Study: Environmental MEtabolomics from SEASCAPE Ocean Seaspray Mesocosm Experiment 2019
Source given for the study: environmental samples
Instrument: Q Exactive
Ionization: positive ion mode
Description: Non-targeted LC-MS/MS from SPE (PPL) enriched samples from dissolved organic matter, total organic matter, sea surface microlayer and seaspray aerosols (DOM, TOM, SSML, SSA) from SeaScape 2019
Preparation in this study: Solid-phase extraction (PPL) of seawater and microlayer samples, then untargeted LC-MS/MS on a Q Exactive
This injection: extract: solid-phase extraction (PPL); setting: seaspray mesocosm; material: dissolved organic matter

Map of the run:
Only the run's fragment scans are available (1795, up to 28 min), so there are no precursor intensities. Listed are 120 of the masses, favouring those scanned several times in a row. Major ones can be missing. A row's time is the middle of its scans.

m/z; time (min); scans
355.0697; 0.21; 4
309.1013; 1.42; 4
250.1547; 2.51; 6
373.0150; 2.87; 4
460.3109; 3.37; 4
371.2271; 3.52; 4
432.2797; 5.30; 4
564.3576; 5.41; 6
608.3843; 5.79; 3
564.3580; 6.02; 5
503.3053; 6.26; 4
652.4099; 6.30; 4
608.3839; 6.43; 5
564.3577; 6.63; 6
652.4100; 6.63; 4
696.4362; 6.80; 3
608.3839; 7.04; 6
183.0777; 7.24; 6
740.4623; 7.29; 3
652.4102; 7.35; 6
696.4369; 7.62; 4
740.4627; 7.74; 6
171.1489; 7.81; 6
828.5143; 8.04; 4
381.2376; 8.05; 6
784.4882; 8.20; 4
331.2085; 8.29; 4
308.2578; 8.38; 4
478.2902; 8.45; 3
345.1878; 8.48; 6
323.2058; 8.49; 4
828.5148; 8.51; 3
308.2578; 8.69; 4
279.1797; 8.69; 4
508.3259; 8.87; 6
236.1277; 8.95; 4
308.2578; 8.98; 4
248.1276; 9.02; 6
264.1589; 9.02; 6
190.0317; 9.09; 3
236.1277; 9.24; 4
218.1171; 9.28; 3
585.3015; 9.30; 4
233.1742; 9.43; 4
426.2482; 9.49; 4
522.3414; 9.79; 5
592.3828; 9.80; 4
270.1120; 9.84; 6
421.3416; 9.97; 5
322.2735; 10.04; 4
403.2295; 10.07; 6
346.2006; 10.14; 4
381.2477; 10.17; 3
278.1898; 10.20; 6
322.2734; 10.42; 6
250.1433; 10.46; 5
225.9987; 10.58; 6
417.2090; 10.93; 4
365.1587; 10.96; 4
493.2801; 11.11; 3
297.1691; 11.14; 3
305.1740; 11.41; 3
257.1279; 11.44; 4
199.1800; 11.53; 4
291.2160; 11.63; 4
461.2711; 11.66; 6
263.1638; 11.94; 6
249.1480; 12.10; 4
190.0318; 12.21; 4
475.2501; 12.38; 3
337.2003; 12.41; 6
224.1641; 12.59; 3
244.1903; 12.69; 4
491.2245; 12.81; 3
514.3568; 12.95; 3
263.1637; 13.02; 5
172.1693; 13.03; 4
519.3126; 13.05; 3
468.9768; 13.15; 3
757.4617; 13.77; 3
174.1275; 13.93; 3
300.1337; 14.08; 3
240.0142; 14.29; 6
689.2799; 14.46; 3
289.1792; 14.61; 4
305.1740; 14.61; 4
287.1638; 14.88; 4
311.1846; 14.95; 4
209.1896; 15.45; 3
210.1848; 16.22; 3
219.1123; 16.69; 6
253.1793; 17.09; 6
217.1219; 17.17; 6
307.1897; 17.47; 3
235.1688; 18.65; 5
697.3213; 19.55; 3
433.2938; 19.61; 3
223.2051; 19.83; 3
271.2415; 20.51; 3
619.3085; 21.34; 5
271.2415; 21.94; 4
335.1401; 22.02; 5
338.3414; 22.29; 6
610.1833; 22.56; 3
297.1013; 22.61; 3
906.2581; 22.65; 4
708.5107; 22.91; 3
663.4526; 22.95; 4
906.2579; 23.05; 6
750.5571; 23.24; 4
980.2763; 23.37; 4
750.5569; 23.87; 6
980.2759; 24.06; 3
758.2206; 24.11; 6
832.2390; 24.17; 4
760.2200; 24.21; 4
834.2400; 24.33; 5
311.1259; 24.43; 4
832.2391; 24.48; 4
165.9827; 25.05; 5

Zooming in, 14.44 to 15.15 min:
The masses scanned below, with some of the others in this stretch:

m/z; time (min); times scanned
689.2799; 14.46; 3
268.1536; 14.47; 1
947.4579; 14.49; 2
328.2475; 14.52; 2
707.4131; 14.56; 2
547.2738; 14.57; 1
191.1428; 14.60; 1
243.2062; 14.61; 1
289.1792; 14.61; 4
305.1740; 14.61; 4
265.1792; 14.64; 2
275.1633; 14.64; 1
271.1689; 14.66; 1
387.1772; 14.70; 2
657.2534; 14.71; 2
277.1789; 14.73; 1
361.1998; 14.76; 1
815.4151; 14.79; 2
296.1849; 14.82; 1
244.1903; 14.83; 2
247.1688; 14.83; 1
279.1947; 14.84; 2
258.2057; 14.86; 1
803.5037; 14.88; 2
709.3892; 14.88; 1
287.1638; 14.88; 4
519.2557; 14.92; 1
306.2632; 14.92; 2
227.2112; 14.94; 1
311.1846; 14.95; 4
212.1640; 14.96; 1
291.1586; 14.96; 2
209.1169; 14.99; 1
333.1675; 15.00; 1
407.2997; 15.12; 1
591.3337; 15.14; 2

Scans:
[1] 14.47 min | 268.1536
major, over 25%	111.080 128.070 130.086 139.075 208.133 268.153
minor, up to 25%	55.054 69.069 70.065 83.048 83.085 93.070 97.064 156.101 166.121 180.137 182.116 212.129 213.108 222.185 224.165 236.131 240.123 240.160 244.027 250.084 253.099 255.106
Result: The ion is C14H22NO4+. (p = 1.00). Class: Carboxylic acids and derivatives.
Peak formulas, by exact mass:
  70.065 C4H8N+
  83.048 C5H7O+
  83.085 C6H11+
  93.070 C7H9+
  97.064 C6H9O+
  111.080 C7H11O+
  128.070 C6H10NO2+
  130.086 C6H12NO2+
  139.075 C8H11O2+
  156.101 C8H14NO2+
  166.121 C10H16NO+
  208.133 C12H18NO2+ (C2H4O2 lost)
  224.165 C13H22NO2+ (CO2 lost)
  240.123 C12H18NO4+ (C2H4 lost)
  240.160 C13H22NO3+ (CO lost)
  268.153 precursor

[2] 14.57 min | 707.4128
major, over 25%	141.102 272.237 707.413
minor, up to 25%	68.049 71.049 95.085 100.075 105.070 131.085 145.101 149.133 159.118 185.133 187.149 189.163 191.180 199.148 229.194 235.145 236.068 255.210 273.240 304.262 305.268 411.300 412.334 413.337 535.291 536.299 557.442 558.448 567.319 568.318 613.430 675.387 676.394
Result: Small ions: 141.102 C7H13N2O+, 100.075 C5H10NO+, 71.049 C4H7O+.

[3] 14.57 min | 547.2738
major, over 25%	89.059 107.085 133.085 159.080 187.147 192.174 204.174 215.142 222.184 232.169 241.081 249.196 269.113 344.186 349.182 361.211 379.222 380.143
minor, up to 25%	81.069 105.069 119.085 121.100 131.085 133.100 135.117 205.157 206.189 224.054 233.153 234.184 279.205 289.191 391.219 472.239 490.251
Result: Tentative composition C26H43O12+. This ion alone may not settle the call.

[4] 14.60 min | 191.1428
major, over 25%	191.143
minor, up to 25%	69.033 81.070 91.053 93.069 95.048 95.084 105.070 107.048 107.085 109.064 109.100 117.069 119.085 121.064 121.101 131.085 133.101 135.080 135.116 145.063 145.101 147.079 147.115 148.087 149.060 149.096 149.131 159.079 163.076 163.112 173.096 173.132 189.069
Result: The ion is C13H19O+. (p = 1.00).
Peak formulas, by exact mass:
  69.033 C4H5O+
  81.070 C6H9+
  91.053 C7H7+
  93.069 C7H9+ (C6H10O lost)
  105.070 C8H9+ (C5H10O lost)
  107.085 C8H11+ (C5H8O lost)
  109.064 C7H9O+ (C6H10 lost)
  109.100 C8H13+ (C5H6O lost)
  117.069 C9H9+ (C4H10O lost)
  119.085 C9H11+ (C4H8O lost)
  121.064 C8H9O+ (C5H10 lost)
  121.101 C9H13+ (C4H6O lost)
  131.085 C10H11+ (C3H8O lost)
  133.101 C10H13+ (C3H6O lost)
  135.080 C9H11O+ (C4H8 lost)
  135.116 C10H15+ (C3H4O lost)
  145.101 C11H13+ (C2H6O lost)
  147.079 C10H11O+ (C3H8 lost)
  149.096 C10H13O+ (C3H6 lost)
  163.112 C11H15O+ (C2H4 lost)
  173.132 C13H17+ (H2O lost)
  191.143 precursor

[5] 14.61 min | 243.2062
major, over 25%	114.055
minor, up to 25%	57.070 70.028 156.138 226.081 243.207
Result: [M+H]+ of C13H26N2O2; best candidate, uncertain: N,N-dibutylmorpholine-4-carboxamide, CCCCN(CCCC)C(=O)N1CCOCC1. (p = 0.52). Class: Oxazinanes.
Ranked candidates for C13H26N2O2 [M+H]+:
  N,N-dibutylmorpholine-4-carboxamide, CCCCN(CCCC)C(=O)N1CCOCC1 0.52
  other 0.48
Peak formulas, by exact mass:
  57.070 C4H9+
  70.028 C3H4NO+
  114.055 C5H8NO2+
  156.138 C9H18NO+ (C4H9NO lost)
  243.207 precursor

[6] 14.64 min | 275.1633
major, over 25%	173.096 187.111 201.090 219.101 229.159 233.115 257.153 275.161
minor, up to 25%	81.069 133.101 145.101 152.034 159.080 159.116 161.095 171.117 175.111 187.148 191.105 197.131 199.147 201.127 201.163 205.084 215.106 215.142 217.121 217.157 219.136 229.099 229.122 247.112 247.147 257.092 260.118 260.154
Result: The ion is C17H23O3+. (p = 0.99).
Peak formulas, by exact mass:
  81.069 C6H9+
  133.101 C10H13+
  145.101 C11H13+
  159.080 C11H11O+
  159.116 C12H15+
  161.095 C11H13O+
  171.117 C13H15+
  173.096 C12H13O+
  175.111 C12H15O+
  187.111 C13H15O+ (C4H8O2 lost)
  187.148 C14H19+ (C3H4O3 lost)
  191.105 C12H15O2+ (C5H8O lost)
  199.147 C15H19+ (C2H4O3 lost)
  201.090 C13H13O2+ (C4H10O lost)
  201.127 C14H17O+ (C3H6O2 lost)
  201.163 C15H21+ (C2H2O3 lost)
  215.106 C14H15O2+ (C3H8O lost)
  215.142 C15H19O+ (C2H4O2 lost)
  217.121 C14H17O2+ (C3H6O lost)
  217.157 C15H21O+ (C2H2O2 lost)
  219.101 C13H15O3+ (C4H8 lost)
  229.122 C15H17O2+ (C2H6O lost)
  229.159 C16H21O+ (CH2O2 lost)
  257.153 C17H21O2+ (H2O lost)
  275.161 precursor

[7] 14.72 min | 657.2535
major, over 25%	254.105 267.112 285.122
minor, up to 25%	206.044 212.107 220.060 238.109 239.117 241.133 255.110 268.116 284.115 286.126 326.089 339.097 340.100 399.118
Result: Tentative composition C35H37N4O9+. (p = 0.69). Class: Tetrapyrroles and derivatives.
Peak formulas, by exact mass:
  206.044 C10H8NO4+
  212.107 C14H14NO+
  220.060 C11H10NO4+
  239.117 C15H15N2O+
  241.133 C15H17N2O+
  254.105 C15H14N2O2+•
  267.112 C16H15N2O2+
  284.115 C16H16N2O3+•
  285.122 C16H17N2O3+
  339.097 C18H15N2O5+
  399.118 C20H19N2O7+

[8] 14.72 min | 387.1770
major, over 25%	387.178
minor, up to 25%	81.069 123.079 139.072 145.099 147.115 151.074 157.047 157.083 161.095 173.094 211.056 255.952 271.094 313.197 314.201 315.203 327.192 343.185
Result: Tentative composition C20H28NaO6+. A better scan would help confirm this. (p = 0.84).
Peak formulas, by exact mass:
  81.069 C6H9+
  123.079 C6H12NaO+
  139.072 C6H12NaO2+
  157.047 C5H10NaO4+
  157.083 C6H14NaO3+
  173.094 C10H14NaO+
  271.094 C14H16NaO4+
  387.178 precursor

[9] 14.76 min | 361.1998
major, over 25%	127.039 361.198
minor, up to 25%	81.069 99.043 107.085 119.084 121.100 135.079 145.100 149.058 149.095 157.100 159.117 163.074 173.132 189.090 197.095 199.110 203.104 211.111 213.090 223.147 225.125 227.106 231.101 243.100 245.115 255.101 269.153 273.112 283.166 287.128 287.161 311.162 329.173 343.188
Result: The ion is C21H29O5+. (p = 0.98).
Peak formulas, by exact mass:
  81.069 C6H9+
  107.085 C8H11+
  121.100 C9H13+
  127.039 C6H7O3+
  149.095 C10H13O+
  159.117 C12H15+
  163.074 C10H11O2+
  173.132 C13H17+
  189.090 C12H13O2+
  211.111 C15H15O+
  213.090 C14H13O2+
  227.106 C15H15O2+
  231.101 C14H15O3+
  269.153 C18H21O2+ (C3H8O3 lost)
  273.112 C16H17O4+ (C5H12O lost)
  287.128 C17H19O4+ (C4H10O lost)
  329.173 C20H25O4+ (CH4O lost)
  361.198 precursor

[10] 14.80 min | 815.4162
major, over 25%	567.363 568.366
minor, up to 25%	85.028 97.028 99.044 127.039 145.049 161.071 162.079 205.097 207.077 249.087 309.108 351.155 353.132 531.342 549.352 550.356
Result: Small ions: 145.049 C6H9O4+, 127.039 C6H7O3+, 97.028 C5H5O2+.

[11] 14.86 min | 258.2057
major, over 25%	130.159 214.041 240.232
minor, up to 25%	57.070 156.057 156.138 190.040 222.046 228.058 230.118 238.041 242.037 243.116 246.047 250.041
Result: The ion is C14H28NO3+. A better scan would help confirm this.

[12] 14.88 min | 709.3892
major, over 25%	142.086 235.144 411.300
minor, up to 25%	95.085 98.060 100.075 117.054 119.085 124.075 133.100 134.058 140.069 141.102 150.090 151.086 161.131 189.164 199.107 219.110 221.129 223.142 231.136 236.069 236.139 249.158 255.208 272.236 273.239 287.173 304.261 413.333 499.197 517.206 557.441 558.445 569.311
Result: Small ions: 142.086 C7H12NO2+, 141.102 C7H13N2O+, 124.075 C7H10NO+, 98.060 C5H8NO+.

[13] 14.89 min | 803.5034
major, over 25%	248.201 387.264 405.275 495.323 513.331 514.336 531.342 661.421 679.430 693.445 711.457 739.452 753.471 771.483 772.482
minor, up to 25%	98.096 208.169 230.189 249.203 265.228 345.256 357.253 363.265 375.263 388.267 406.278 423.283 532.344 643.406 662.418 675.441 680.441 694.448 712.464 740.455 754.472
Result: Small ions: 98.096 C6H12N+.

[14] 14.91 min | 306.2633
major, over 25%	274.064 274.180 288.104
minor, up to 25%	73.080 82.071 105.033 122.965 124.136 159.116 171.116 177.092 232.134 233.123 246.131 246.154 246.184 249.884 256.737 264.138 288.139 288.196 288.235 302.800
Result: Tentative composition C16H36NO4+. A better scan would help confirm this.

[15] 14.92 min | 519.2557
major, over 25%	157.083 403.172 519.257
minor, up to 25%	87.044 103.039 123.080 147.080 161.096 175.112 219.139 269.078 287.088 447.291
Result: Tentative composition C26H40NaO9+. (p = 0.81).
Peak formulas, by exact mass:
  87.044 C4H7O2+
  103.039 C4H7O3+
  147.080 C10H11O+
  157.083 C6H14NaO3+
  269.078 C14H14NaO4+
  287.088 C14H16NaO5+
  403.172 C20H28NaO7+
  519.257 precursor

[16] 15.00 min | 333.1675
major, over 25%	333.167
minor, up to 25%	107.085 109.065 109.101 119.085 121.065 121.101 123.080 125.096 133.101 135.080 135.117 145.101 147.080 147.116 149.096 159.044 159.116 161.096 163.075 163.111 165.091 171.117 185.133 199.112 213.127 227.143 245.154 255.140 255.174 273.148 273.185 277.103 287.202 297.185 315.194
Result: Tentative composition C17H26NaO5+. This ion alone may not settle the call. (p = 0.70).
Peak formulas, by exact mass:
  107.085 C8H11+
  109.065 C7H9O+
  109.101 C8H13+
  119.085 C9H11+
  121.065 C8H9O+
  121.101 C9H13+
  123.080 C8H11O+
  125.096 C8H13O+
  133.101 C10H13+
  135.080 C9H11O+
  135.117 C10H15+
  145.101 C11H13+
  147.080 C10H11O+
  147.116 C11H15+
  149.096 C10H13O+
  159.044 C10H7O2+
  159.116 C12H15+
  161.096 C11H13O+
  163.075 C10H11O2+
  163.111 C11H15O+
  165.091 C10H13O2+
  171.117 C13H15+
  185.133 C14H17+
  199.112 C14H15O+
  213.127 C15H17O+
  227.143 C16H19O+
  245.154 C16H21O2+
  273.148 C17H21O3+
  277.103 C13H18NaO5+ (C4H8 lost)
  333.167 precursor

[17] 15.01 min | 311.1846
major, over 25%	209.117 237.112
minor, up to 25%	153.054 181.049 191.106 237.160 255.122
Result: C17H27O5+; most likely C17H26O5 as [M+H]+. No structure assigned. (p = 0.83).
Peak formulas, by exact mass:
  153.054 C8H9O3+
  209.117 C12H17O3+
  237.112 C13H17O4+ (C4H10O lost)

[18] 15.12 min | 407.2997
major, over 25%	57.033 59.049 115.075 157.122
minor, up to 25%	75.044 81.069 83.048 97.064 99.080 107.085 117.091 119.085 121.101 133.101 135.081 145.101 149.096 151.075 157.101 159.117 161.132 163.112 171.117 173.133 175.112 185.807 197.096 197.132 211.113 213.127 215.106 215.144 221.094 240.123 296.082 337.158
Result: [M+H]+ of C21H42O7; best candidate, uncertain: C=CCOCC(C)OCC(C)OCC(C)OCC(C)OCC(C)OCC(C)O. (p = 0.51). Class: Organooxygen compounds.
Ranked candidates for C21H42O7 [M+H]+:
  C=CCOCC(C)OCC(C)OCC(C)OCC(C)OCC(C)OCC(C)O 0.51
  other 0.49
Peak formulas, by exact mass:
  57.033 C3H5O+
  59.049 C3H7O+
  75.044 C3H7O2+
  81.069 C6H9+
  83.048 C5H7O+
  97.064 C6H9O+
  99.080 C6H11O+
  107.085 C8H11+
  115.075 C6H11O2+
  117.091 C6H13O2+
  119.085 C9H11+
  121.101 C9H13+
  133.101 C10H13+
  135.081 C9H11O+
  145.101 C11H13+
  149.096 C10H13O+
  151.075 C9H11O2+
  157.101 C12H13+
  157.122 C9H17O2+
  159.117 C12H15+
  161.132 C12H17+
  163.112 C11H15O+
  171.117 C13H15+
  173.133 C13H17+
  175.112 C12H15O+
  197.132 C15H17+
  213.127 C15H17O+

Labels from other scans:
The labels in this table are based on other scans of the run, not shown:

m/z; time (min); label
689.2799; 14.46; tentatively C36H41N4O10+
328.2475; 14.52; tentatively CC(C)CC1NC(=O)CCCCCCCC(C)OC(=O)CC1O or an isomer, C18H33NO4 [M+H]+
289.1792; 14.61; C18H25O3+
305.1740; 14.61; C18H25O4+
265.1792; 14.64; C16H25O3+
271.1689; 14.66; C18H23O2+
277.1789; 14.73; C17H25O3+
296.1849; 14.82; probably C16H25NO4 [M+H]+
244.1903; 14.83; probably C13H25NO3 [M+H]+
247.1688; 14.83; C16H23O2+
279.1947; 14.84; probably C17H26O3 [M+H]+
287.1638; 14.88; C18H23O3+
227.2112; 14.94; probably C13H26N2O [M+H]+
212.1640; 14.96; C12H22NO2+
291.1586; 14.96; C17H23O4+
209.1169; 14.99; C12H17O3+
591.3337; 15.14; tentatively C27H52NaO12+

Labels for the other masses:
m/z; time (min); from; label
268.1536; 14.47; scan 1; C14H22NO4+
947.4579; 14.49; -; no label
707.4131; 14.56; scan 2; no label
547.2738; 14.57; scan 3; tentatively C26H43O12+
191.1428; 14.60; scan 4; C13H19O+
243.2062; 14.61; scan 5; tentatively N,N-dibutylmorpholine-4-carboxamide, C13H26N2O2 [M+H]+, usually a lab contaminant
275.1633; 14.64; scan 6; C17H23O3+
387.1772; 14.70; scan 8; tentatively C20H28NaO6+
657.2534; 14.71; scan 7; tentatively C35H37N4O9+
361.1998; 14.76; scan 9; C21H29O5+
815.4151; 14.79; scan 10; no label
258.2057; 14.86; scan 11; probably C14H28NO3+
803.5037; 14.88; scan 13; no label
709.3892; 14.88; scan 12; no label
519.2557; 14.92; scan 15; tentatively C26H40NaO9+
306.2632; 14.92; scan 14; tentatively C16H36NO4+
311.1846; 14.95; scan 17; probably C17H26O5 [M+H]+
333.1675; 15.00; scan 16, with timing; probably [M+Na]+ of the molecule that gives 311.1846 (C17H26O5)
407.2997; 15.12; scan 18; tentatively C=CCOCC(C)OCC(C)OCC(C)OCC(C)OCC(C)OCC(C)O, C21H42O7 [M+H]+, usually a lab contaminant

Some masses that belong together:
- At 14.95 min, 2 masses probably come from one molecule, C17H26O5: 311.1846 [M+H]+ and 333.1675 [M+Na]+.